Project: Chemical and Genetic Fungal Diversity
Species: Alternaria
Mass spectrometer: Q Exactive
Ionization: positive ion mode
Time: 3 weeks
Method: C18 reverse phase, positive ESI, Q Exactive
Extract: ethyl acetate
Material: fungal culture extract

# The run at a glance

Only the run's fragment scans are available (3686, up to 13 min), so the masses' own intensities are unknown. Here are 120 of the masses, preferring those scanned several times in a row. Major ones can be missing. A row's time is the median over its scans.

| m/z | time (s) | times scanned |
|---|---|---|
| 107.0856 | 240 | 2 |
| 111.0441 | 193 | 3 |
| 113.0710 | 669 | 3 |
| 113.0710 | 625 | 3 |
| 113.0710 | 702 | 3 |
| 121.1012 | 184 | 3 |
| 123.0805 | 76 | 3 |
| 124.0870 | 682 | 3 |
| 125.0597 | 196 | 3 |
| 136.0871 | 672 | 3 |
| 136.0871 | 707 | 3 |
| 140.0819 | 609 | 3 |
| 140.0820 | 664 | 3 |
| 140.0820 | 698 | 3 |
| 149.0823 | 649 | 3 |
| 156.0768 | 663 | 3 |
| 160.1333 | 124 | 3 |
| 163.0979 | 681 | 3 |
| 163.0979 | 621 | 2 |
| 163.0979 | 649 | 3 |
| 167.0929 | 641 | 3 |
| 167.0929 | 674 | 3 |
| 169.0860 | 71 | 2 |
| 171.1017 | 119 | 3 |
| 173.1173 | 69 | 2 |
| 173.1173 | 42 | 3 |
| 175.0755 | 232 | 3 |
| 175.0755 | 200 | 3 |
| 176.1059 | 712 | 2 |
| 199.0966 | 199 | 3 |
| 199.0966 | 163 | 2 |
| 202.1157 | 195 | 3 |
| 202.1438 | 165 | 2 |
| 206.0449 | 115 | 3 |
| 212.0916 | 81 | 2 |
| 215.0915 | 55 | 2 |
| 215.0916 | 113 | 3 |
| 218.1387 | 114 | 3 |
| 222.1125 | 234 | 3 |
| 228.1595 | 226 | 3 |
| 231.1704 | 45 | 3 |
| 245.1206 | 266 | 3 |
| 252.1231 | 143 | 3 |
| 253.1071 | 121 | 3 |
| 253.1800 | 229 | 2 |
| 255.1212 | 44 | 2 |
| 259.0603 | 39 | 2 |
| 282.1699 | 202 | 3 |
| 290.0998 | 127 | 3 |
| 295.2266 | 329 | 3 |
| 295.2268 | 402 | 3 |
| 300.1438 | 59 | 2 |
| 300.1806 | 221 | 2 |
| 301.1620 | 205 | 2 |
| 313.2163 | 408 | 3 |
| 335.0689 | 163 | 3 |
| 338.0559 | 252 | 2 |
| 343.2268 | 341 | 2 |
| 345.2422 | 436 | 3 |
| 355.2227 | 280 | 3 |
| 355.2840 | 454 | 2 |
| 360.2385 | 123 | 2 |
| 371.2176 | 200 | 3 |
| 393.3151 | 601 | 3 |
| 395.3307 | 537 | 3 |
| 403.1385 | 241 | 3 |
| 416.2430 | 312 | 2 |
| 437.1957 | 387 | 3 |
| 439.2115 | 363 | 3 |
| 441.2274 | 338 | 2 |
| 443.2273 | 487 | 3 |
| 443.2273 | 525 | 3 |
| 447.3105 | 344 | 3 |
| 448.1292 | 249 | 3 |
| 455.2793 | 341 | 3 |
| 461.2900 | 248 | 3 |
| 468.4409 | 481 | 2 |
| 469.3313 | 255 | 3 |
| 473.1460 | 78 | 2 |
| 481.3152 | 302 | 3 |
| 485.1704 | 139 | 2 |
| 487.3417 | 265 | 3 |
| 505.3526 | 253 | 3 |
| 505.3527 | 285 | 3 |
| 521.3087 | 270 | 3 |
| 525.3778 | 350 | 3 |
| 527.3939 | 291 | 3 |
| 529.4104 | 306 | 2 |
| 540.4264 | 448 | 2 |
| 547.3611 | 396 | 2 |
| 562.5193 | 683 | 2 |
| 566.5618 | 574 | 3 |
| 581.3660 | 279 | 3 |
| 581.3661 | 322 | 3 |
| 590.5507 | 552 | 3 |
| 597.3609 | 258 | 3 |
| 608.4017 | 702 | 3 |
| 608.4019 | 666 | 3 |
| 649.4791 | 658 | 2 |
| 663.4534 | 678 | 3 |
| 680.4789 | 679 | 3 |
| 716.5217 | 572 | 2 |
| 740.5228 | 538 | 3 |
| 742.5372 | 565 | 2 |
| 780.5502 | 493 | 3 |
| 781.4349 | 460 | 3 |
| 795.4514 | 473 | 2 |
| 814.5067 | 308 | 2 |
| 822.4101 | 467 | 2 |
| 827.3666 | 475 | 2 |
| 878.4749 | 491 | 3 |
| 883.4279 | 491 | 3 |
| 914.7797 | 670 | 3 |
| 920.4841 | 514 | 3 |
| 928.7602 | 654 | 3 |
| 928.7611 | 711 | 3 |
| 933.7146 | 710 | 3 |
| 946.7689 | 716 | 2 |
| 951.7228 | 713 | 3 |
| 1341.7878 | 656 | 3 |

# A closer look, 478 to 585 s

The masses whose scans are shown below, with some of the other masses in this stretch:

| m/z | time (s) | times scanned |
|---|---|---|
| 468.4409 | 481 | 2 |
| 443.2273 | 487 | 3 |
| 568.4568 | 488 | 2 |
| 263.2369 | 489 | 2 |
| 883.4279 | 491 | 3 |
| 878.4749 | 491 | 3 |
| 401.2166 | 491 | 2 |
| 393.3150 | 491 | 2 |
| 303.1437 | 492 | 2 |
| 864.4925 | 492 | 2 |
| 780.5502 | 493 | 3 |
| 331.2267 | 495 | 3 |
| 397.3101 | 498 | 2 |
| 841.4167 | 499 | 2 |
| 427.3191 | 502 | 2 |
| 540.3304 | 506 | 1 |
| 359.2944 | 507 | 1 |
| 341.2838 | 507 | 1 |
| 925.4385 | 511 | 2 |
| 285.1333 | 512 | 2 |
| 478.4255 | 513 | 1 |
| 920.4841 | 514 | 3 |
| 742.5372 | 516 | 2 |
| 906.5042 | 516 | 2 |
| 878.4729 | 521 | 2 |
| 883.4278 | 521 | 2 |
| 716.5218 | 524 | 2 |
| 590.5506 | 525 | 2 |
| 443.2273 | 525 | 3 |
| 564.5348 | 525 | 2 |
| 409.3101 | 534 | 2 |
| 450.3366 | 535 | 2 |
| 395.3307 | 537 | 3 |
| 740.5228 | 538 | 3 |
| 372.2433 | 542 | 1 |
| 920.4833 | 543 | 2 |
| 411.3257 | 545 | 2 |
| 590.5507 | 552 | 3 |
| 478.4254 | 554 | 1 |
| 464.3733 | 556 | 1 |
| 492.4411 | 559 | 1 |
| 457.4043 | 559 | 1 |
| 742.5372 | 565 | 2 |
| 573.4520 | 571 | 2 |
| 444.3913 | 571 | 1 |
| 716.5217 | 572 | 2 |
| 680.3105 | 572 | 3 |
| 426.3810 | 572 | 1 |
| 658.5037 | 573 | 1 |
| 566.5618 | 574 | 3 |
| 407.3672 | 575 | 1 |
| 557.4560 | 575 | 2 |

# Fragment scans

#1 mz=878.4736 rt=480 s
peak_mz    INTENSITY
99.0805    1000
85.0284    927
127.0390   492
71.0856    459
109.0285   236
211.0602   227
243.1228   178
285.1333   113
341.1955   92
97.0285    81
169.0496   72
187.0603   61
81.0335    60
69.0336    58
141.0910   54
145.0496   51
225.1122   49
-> Likely formula C42H68O18 ([M+NH4]+, ion C42H72NO18+).
Fragment ions:
- 69.0336 C4H5O+
- 71.0856 C5H11+
- 81.0335 C5H5O+
- 85.0284 C4H5O2+
- 97.0285 C5H5O2+
- 99.0805 C6H11O+
- 109.0285 C6H5O2+
- 127.0390 C6H7O3+
- 141.0910 C8H13O2+
- 145.0496 C6H9O4+
- 169.0496 C8H9O4+
- 187.0603 C8H11O5+
- 211.0602 C10H11O5+
- 225.1122 C12H17O4+
- 243.1228 C12H19O5+
- 285.1333 C14H21O6+
- 341.1955 C18H29O6+

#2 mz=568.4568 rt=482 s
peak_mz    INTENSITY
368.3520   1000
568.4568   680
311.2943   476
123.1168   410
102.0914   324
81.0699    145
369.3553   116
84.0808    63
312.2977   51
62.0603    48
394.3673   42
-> The ion is C33H62NO6+.
Fragment ions:
- 62.0603 C2H8NO+
- 81.0699 C6H9+
- 84.0808 C5H10N+
- 102.0914 C5H12NO+
- 123.1168 C9H15+
- 311.2943 C20H39O2+
- 368.3520 C23H46NO2+
- 394.3673 C25H48NO2+
- 568.4568 precursor

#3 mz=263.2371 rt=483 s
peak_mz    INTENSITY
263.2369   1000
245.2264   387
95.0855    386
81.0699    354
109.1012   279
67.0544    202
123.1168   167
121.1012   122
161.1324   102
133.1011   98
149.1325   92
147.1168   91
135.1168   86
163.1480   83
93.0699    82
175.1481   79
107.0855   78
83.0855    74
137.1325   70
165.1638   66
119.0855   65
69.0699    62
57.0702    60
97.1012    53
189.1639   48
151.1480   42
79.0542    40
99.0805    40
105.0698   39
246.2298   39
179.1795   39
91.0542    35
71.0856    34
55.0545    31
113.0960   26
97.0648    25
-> The ion is C18H31O+. Likely class: Fatty Acyls. May be an in-source fragment.
Fragment ions:
- 55.0545 C4H7+
- 57.0702 C4H9+
- 67.0544 C5H7+
- 69.0699 C5H9+
- 71.0856 C5H11+
- 79.0542 C6H7+
- 81.0699 C6H9+
- 83.0855 C6H11+
- 91.0542 C7H7+
- 93.0699 C7H9+
- 95.0855 C7H11+
- 97.0648 C6H9O+
- 97.1012 C7H13+
- 99.0805 C6H11O+
- 105.0698 C8H9+
- 107.0855 C8H11+
- 109.1012 C8H13+
- 113.0960 C7H13O+
- 119.0855 C9H11+
- 123.1168 C9H15+
- 133.1011 C10H13+
- 135.1168 C10H15+
- 137.1325 C10H17+
- 147.1168 C11H15+
- 149.1325 C11H17+
- 151.1480 C11H19+
- 161.1324 C12H17+
- 163.1480 C12H19+
- 165.1638 C12H21+ loss of C6H10O
- 175.1481 C13H19+ loss of C5H12O
- 179.1795 C13H23+ loss of C5H8O
- 189.1639 C14H21+ loss of C4H10O
- 245.2264 C18H29+ loss of H2O
- 263.2369 precursor

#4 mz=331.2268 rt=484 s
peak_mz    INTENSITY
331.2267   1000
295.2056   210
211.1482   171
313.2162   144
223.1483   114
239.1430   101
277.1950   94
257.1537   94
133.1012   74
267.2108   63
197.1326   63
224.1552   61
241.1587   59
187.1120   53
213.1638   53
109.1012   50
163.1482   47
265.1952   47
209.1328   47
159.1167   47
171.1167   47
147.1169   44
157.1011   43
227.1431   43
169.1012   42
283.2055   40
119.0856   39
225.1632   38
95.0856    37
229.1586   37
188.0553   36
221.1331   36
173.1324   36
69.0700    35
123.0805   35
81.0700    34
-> Likely formula C21H30O3 ([M+H]+, ion C21H31O3+).
Fragment ions:
- 69.0700 C5H9+
- 81.0700 C6H9+
- 95.0856 C7H11+
- 109.1012 C8H13+
- 119.0856 C9H11+
- 123.0805 C8H11O+
- 133.1012 C10H13+
- 147.1169 C11H15+
- 157.1011 C12H13+
- 159.1167 C12H15+
- 163.1482 C12H19+
- 169.1012 C13H13+
- 171.1167 C13H15+
- 173.1324 C13H17+
- 187.1120 C13H15O+
- 197.1326 C15H17+
- 211.1482 C16H19+
- 213.1638 C16H21+
- 224.1552 C17H20+•
- 225.1632 C17H21+
- 227.1431 C16H19O+
- 229.1586 C16H21O+
- 241.1587 C17H21O+ loss of C4H10O2
- 257.1537 C17H21O2+ loss of C4H10O
- 265.1952 C20H25+
- 267.2108 C20H27+ loss of CH2O2 + H2O
- 277.1950 C21H25+ loss of 3 H2O
- 283.2055 C20H27O+ loss of CH4O2
- 295.2056 C21H27O+ loss of 2 H2O
- 313.2162 C21H29O2+ loss of H2O
- 331.2267 precursor

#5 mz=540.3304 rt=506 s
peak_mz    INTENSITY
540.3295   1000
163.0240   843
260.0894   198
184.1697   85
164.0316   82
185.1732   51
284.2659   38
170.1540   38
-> Ion formula probably C32H46NO6+. A better scan would help confirm this.
Fragment ions:
- 163.0240 C5H7O6+
- 170.1540 C10H20NO+
- 184.1697 C11H22NO+
- 540.3295 precursor

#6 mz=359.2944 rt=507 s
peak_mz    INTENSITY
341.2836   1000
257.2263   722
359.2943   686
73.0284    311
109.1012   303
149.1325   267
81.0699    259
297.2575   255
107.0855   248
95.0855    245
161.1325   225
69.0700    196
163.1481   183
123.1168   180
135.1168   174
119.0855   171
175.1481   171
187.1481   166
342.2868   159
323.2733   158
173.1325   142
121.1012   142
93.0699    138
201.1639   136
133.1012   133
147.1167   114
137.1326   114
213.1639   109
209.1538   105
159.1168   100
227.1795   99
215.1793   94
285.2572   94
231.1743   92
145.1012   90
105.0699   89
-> The ion is C24H39O2+.
Fragment ions:
- 69.0700 C5H9+
- 73.0284 C3H5O2+
- 81.0699 C6H9+
- 93.0699 C7H9+
- 95.0855 C7H11+
- 105.0699 C8H9+
- 107.0855 C8H11+
- 109.1012 C8H13+
- 119.0855 C9H11+
- 123.1168 C9H15+
- 133.1012 C10H13+
- 135.1168 C10H15+
- 137.1326 C10H17+
- 145.1012 C11H13+
- 147.1167 C11H15+
- 149.1325 C11H17+
- 159.1168 C12H15+
- 161.1325 C12H17+
- 163.1481 C12H19+
- 173.1325 C13H17+
- 175.1481 C13H19+
- 187.1481 C14H19+
- 201.1639 C15H21+
- 209.1538 C13H21O2+
- 213.1639 C16H21+
- 215.1793 C16H23+
- 227.1795 C17H23+
- 231.1743 C16H23O+
- 257.2263 C19H29+
- 285.2572 C21H33+ loss of C3H6O2
- 297.2575 C22H33+ loss of C2H6O2
- 323.2733 C24H35+ loss of 2 H2O
- 341.2836 C24H37O+ loss of H2O
- 359.2943 precursor

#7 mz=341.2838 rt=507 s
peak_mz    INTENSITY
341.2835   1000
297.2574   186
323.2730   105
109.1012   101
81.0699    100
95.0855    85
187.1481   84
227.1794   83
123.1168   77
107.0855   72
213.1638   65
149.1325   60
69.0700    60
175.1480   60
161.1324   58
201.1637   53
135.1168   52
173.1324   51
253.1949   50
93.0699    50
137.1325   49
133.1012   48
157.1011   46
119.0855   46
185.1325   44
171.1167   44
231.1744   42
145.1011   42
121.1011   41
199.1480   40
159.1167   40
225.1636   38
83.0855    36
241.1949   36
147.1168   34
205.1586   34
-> The ion is C24H37O+.
Fragment ions:
- 69.0700 C5H9+
- 81.0699 C6H9+
- 83.0855 C6H11+
- 93.0699 C7H9+
- 95.0855 C7H11+
- 107.0855 C8H11+
- 109.1012 C8H13+
- 119.0855 C9H11+
- 123.1168 C9H15+
- 133.1012 C10H13+
- 135.1168 C10H15+
- 137.1325 C10H17+
- 145.1011 C11H13+
- 147.1168 C11H15+
- 149.1325 C11H17+
- 157.1011 C12H13+
- 159.1167 C12H15+
- 161.1324 C12H17+
- 171.1167 C13H15+
- 173.1324 C13H17+
- 175.1480 C13H19+
- 185.1325 C14H17+
- 187.1481 C14H19+
- 199.1480 C15H19+
- 201.1637 C15H21+
- 205.1586 C14H21O+
- 213.1638 C16H21+
- 225.1636 C17H21+
- 227.1794 C17H23+
- 231.1744 C16H23O+
- 241.1949 C18H25+
- 253.1949 C19H25+ loss of C5H12O
- 297.2574 C22H33+ loss of C2H4O
- 323.2730 C24H35+ loss of H2O
- 341.2835 precursor

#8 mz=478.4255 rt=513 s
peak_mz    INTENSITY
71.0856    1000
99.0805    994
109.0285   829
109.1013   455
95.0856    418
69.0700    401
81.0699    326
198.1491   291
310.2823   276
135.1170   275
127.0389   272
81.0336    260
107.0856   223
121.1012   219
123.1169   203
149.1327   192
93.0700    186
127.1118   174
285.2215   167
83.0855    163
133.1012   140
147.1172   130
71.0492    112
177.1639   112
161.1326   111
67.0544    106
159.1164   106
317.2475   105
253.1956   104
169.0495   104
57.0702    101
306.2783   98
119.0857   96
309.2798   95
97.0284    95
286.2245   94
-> Ion formula probably C30H56NO3+.
Ranked candidates for C30H52O3 [M+NH4]+:
- Protopanaxadiol, CC(C)=CCCC(C)(O)C1CCC2(C)C1C(O)CC1C3(C)CCC(O)C(C)(C)C3CCC12C: 14%
- none of these: 86%
Fragment ions:
- 57.0702 C4H9+
- 67.0544 C5H7+
- 69.0700 C5H9+
- 71.0492 C4H7O+
- 71.0856 C5H11+
- 81.0336 C5H5O+
- 81.0699 C6H9+
- 83.0855 C6H11+
- 93.0700 C7H9+
- 95.0856 C7H11+
- 97.0284 C5H5O2+
- 99.0805 C6H11O+
- 107.0856 C8H11+
- 109.0285 C6H5O2+
- 109.1013 C8H13+
- 119.0857 C9H11+
- 123.1169 C9H15+
- 127.0389 C6H7O3+
- 127.1118 C8H15O+
- 133.1012 C10H13+
- 135.1170 C10H15+
- 147.1172 C11H15+
- 149.1327 C11H17+
- 159.1164 C12H15+
- 161.1326 C12H17+
- 177.1639 C13H21+
- 198.1491 C11H20NO2+
- 253.1956 C19H25+
- 306.2783 C20H36NO+
- 309.2798 C20H37O2+

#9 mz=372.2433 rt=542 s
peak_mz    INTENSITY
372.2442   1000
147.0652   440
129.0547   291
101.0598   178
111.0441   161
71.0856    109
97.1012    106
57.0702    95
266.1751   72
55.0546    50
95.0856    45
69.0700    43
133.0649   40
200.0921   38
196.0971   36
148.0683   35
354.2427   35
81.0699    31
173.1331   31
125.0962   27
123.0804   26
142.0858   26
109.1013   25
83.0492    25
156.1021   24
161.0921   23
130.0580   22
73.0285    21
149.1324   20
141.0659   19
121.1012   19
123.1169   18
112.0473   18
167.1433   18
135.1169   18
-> By mass alone: 161.0921 C6H13N2O3+, 156.1021 C8H14NO2+, 147.0652 C6H11O4+, 142.0858 C7H12NO2+, 129.0547 C6H9O3+, 125.0962 C8H13O+, 123.0804 C8H11O+, 111.0441 C6H7O2+, 109.1013 C8H13+, 101.0598 C5H9O2+, 97.1012 C7H13+, 95.0856 C7H11+, 83.0492 C5H7O+, 81.0699 C6H9+, 71.0856 C5H11+, 69.0700 C5H9+, 57.0702 C4H9+, 55.0546 C4H7+. No confident formula. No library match.

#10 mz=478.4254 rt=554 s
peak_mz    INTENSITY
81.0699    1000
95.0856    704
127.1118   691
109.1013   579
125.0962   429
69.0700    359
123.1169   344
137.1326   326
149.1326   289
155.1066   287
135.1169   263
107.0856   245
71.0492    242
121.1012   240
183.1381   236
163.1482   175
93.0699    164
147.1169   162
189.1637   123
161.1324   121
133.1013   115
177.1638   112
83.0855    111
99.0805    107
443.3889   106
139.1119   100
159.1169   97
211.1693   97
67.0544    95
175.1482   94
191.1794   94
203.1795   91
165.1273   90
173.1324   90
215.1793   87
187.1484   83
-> The ion is C30H56NO3+.
Fragment ions:
- 67.0544 C5H7+
- 69.0700 C5H9+
- 71.0492 C4H7O+
- 81.0699 C6H9+
- 83.0855 C6H11+
- 93.0699 C7H9+
- 95.0856 C7H11+
- 99.0805 C6H11O+
- 107.0856 C8H11+
- 109.1013 C8H13+
- 123.1169 C9H15+
- 125.0962 C8H13O+
- 127.1118 C8H15O+
- 133.1013 C10H13+
- 135.1169 C10H15+
- 137.1326 C10H17+
- 139.1119 C9H15O+
- 147.1169 C11H15+
- 149.1326 C11H17+
- 155.1066 C9H15O2+
- 159.1169 C12H15+
- 161.1324 C12H17+
- 163.1482 C12H19+
- 165.1273 C11H17O+
- 173.1324 C13H17+
- 175.1482 C13H19+
- 177.1638 C13H21+
- 183.1381 C11H19O2+
- 187.1484 C14H19+
- 189.1637 C14H21+
- 191.1794 C14H23+
- 203.1795 C15H23+
- 211.1693 C13H23O2+
- 215.1793 C16H23+
- 443.3889 C30H51O2+ loss of H2O + NH3

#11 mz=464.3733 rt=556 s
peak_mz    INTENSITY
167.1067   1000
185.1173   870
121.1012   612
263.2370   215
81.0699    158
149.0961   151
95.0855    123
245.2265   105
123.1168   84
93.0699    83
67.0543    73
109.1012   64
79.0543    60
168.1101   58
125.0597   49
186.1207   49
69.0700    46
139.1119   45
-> Likely formula C28H46O4 ([M+NH4]+, ion C28H50NO4+). Likely class: Fatty Acyls.
Fragment ions:
- 67.0543 C5H7+
- 69.0700 C5H9+
- 79.0543 C6H7+
- 81.0699 C6H9+
- 93.0699 C7H9+
- 95.0855 C7H11+
- 109.1012 C8H13+
- 123.1168 C9H15+
- 125.0597 C7H9O2+
- 139.1119 C9H15O+
- 149.0961 C10H13O+
- 167.1067 C10H15O2+
- 185.1173 C10H17O3+
- 245.2265 C18H29+
- 263.2370 C18H31O+

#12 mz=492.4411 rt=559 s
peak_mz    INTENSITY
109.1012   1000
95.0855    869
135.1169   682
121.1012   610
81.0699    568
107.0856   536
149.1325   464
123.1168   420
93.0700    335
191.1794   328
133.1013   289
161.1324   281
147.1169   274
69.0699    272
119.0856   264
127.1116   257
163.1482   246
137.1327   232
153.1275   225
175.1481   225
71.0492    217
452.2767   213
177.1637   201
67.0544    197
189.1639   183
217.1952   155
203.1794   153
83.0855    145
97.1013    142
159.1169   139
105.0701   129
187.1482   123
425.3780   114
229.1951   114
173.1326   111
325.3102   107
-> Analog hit: 2alpha-acetoxy-3beta,22alpha-stictandiol | CC(=O)OC1CC2(C)C(CCC3(C)C2CCC2C4(C)CCC(C)(C)C(O)C4CCC23C)C(C)(C)C1O | [M+NH4]+ | delta -27.9949 | -CO. So [M+NH4]+ of C31H54O3. The formula is firmer than the structure.
Fragment ions:
- 67.0544 C5H7+
- 69.0699 C5H9+
- 81.0699 C6H9+
- 83.0855 C6H11+
- 93.0700 C7H9+
- 95.0855 C7H11+
- 97.1013 C7H13+
- 105.0701 C8H9+
- 107.0856 C8H11+
- 109.1012 C8H13+
- 119.0856 C9H11+
- 123.1168 C9H15+
- 133.1013 C10H13+
- 135.1169 C10H15+
- 137.1327 C10H17+
- 147.1169 C11H15+
- 149.1325 C11H17+
- 161.1324 C12H17+
- 163.1482 C12H19+
- 175.1481 C13H19+
- 177.1637 C13H21+
- 187.1482 C14H19+
- 189.1639 C14H21+
- 191.1794 C14H23+
- 203.1794 C15H23+
- 217.1952 C16H25+
- 425.3780 C30H49O+

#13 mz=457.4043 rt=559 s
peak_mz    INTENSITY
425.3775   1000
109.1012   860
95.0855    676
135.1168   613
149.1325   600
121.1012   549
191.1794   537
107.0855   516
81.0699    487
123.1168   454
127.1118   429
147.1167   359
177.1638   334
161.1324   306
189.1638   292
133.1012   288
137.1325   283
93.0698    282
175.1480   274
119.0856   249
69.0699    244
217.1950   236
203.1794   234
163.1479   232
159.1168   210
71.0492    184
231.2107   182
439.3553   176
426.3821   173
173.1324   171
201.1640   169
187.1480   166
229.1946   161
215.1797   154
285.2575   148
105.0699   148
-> Comes out with scan 12, and together they fit one molecule, C31H54O3, as [M+NH4]+ there and [M+H-H2O]+ here. The ion is then C31H53O2+.
Fragment ions:
- 69.0699 C5H9+
- 71.0492 C4H7O+
- 81.0699 C6H9+
- 93.0698 C7H9+
- 95.0855 C7H11+
- 105.0699 C8H9+
- 107.0855 C8H11+
- 109.1012 C8H13+
- 119.0856 C9H11+
- 123.1168 C9H15+
- 127.1118 C8H15O+
- 133.1012 C10H13+
- 135.1168 C10H15+
- 137.1325 C10H17+
- 147.1167 C11H15+
- 149.1325 C11H17+
- 159.1168 C12H15+
- 161.1324 C12H17+
- 163.1479 C12H19+
- 173.1324 C13H17+
- 175.1480 C13H19+
- 177.1638 C13H21+
- 187.1480 C14H19+
- 189.1638 C14H21+
- 191.1794 C14H23+
- 201.1640 C15H21+
- 203.1794 C15H23+
- 215.1797 C16H23+
- 217.1950 C16H25+
- 229.1946 C17H25+
- 231.2107 C17H27+
- 285.2575 C21H33+
- 425.3775 C30H49O+ loss of CH4O

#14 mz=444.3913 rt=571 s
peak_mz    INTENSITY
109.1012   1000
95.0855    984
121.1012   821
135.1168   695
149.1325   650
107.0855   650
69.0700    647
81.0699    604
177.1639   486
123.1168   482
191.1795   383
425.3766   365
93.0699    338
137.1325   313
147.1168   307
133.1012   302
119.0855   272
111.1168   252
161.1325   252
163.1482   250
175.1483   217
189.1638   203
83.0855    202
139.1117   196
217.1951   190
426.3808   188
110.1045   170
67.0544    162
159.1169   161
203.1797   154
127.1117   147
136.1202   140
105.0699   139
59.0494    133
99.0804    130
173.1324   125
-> Ion formula probably C30H51O2+. What was isolated is the M+1 isotope of that ion.

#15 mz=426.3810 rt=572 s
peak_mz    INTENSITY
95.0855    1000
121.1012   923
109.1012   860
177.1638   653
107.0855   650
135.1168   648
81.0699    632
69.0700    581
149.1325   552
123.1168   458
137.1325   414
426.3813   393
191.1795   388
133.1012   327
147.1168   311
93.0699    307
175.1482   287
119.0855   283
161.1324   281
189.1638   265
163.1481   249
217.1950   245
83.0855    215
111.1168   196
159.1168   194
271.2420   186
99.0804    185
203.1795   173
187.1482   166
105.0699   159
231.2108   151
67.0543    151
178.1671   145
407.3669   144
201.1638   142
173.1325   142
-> By mass alone: 173.1325 C13H17+, 163.1481 C12H19+, 161.1324 C12H17+, 159.1168 C12H15+, 149.1325 C11H17+, 147.1168 C11H15+, 137.1325 C10H17+, 135.1168 C10H15+, 133.1012 C10H13+, 123.1168 C9H15+, 119.0855 C9H11+, 111.1168 C8H15+, 109.1012 C8H13+, 107.0855 C8H11+, 105.0699 C8H9+, 99.0804 C6H11O+, 95.0855 C7H11+, 93.0699 C7H9+, 83.0855 C6H11+, 81.0699 C6H9+, 69.0700 C5H9+, 67.0543 C5H7+. No confident formula. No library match.

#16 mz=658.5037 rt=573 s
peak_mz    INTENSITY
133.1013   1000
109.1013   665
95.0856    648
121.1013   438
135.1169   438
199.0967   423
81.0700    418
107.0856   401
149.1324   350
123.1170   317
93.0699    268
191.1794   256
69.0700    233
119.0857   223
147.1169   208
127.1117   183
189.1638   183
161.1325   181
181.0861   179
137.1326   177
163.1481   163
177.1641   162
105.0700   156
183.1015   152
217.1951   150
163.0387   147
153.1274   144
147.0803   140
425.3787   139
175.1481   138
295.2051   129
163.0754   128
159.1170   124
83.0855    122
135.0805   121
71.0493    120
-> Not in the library, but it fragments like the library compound (C=C(C)C1CCC2(C(=O)OCC(N)(CO)CO)CCC3(C)C(CCC4C5(C)CCC(OC(C)=O)C(C)(C)C5CCC43C)C12) offset by +56.0626 = +C4H8. Likely C40H67NO6, observed as [M+H]+. Treat the relationship as a lead only.
Fragment ions:
- 69.0700 C5H9+
- 81.0700 C6H9+
- 83.0855 C6H11+
- 93.0699 C7H9+
- 95.0856 C7H11+
- 105.0700 C8H9+
- 107.0856 C8H11+
- 109.1013 C8H13+
- 119.0857 C9H11+
- 123.1170 C9H15+
- 133.1013 C10H13+
- 135.1169 C10H15+
- 137.1326 C10H17+
- 147.1169 C11H15+
- 149.1324 C11H17+
- 159.1170 C12H15+
- 161.1325 C12H17+
- 163.1481 C12H19+
- 175.1481 C13H19+
- 177.1641 C13H21+
- 189.1638 C14H21+
- 191.1794 C14H23+
- 217.1951 C16H25+

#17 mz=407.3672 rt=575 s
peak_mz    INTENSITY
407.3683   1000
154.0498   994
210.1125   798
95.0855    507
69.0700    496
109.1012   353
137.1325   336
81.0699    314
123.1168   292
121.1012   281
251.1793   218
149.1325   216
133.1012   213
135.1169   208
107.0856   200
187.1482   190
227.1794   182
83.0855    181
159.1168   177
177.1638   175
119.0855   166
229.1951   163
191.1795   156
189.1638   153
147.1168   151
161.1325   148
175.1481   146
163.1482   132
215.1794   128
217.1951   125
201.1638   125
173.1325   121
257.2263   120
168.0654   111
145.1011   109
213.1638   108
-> The ion is C30H47+.
Fragment ions:
- 69.0700 C5H9+
- 81.0699 C6H9+
- 83.0855 C6H11+
- 95.0855 C7H11+
- 107.0856 C8H11+
- 109.1012 C8H13+
- 119.0855 C9H11+
- 123.1168 C9H15+
- 133.1012 C10H13+
- 135.1169 C10H15+
- 137.1325 C10H17+
- 145.1011 C11H13+
- 147.1168 C11H15+
- 149.1325 C11H17+
- 159.1168 C12H15+
- 161.1325 C12H17+
- 163.1482 C12H19+
- 173.1325 C13H17+
- 175.1481 C13H19+
- 177.1638 C13H21+
- 187.1482 C14H19+
- 189.1638 C14H21+
- 191.1795 C14H23+
- 201.1638 C15H21+
- 213.1638 C16H21+
- 215.1794 C16H23+
- 217.1951 C16H25+
- 227.1794 C17H23+
- 229.1951 C17H25+
- 251.1793 C19H23+
- 257.2263 C19H29+
- 407.3683 precursor

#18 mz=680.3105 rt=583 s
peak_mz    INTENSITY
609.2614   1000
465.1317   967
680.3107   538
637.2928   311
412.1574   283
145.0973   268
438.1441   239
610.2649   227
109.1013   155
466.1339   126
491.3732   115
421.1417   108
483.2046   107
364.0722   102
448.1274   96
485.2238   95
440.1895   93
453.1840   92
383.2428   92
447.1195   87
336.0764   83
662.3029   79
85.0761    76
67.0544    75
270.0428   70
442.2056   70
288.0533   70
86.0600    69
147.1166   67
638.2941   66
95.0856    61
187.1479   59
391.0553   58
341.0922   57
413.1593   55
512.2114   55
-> By mass alone: 147.1166 C11H15+, 145.0973 C6H13N2O2+, 109.1013 C8H13+, 95.0856 C7H11+, 86.0600 C4H8NO+, 85.0761 C4H9N2+, 67.0544 C5H7+. No confident formula. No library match.

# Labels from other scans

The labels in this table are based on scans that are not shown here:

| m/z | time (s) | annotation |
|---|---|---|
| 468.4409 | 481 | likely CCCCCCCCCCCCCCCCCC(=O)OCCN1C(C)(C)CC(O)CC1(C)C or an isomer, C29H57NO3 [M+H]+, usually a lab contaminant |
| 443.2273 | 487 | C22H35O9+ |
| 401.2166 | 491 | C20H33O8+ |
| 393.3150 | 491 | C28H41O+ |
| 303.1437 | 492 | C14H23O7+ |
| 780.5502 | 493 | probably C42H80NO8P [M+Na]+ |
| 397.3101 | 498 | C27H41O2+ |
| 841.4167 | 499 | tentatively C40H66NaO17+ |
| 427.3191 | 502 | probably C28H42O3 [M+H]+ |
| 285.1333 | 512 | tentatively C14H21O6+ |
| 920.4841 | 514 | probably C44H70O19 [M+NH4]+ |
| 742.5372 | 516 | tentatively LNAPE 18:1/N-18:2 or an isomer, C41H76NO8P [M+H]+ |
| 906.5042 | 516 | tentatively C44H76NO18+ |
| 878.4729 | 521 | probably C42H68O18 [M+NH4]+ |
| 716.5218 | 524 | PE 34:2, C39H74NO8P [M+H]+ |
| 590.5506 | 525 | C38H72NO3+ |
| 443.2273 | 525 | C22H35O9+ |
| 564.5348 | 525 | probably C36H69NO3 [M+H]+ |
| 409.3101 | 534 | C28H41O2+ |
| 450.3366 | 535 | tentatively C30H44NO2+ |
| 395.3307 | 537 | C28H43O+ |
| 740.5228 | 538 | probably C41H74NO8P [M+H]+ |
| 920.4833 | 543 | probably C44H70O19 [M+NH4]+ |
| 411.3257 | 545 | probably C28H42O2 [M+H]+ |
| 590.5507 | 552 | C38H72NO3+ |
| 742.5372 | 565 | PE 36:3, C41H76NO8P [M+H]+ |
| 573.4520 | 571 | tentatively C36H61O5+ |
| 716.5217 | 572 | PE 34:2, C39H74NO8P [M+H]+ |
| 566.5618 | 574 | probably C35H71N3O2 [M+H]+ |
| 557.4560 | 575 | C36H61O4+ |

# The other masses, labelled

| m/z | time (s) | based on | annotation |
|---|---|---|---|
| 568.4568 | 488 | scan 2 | C33H62NO6+ |
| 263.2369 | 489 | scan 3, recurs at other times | C18H31O+ (perhaps background, or a peak's tail) |
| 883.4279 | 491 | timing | probably [M+Na]+ of the molecule that gives 878.4749 (C42H68O18) |
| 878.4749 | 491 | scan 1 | probably C42H68O18 [M+NH4]+ |
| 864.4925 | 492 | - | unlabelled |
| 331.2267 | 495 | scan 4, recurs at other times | probably C21H30O3 [M+H]+ (perhaps background, or a peak's tail) |
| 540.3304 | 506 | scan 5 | tentatively C32H46NO6+ |
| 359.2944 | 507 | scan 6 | C24H39O2+ |
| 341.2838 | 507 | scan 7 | C24H37O+ |
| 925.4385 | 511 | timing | probably [M+Na]+ of the molecule that gives 920.4841 (C44H70O19) |
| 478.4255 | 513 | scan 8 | tentatively C30H56NO3+ |
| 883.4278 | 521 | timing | probably [M+Na]+ of the molecule that gives 878.4729 (C42H68O18) |
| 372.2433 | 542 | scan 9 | unlabelled |
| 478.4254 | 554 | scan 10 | C30H56NO3+ |
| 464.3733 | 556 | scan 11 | probably C28H46O4 [M+NH4]+ |
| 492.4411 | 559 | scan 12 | probably C31H54O3 [M+NH4]+ |
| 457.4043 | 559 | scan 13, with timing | probably [M+H-H2O]+ of the molecule that gives 492.4411 (C31H54O3) |
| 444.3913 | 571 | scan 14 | perhaps an isotope peak of C30H51O2+ |
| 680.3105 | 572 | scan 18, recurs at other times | unlabelled (perhaps background, or a peak's tail) |
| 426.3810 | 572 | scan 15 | unlabelled |
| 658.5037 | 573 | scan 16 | probably C40H67NO6 [M+H]+ |
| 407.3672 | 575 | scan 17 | C30H47+ |

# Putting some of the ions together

- At 491 s, 2 masses probably come from one molecule, C42H68O18: 878.4749 [M+NH4]+ and 883.4279 [M+Na]+.
- At 514 s, 2 masses probably come from one molecule, C44H70O19: 920.4841 [M+NH4]+ and 925.4385 [M+Na]+.
- At 521 s, 2 masses probably come from one molecule, C42H68O18: 878.4729 [M+NH4]+ and 883.4278 [M+Na]+.
- At 559 s, 2 masses probably come from one molecule, C31H54O3: 492.4411 [M+NH4]+ and 457.4043 [M+H-H2O]+.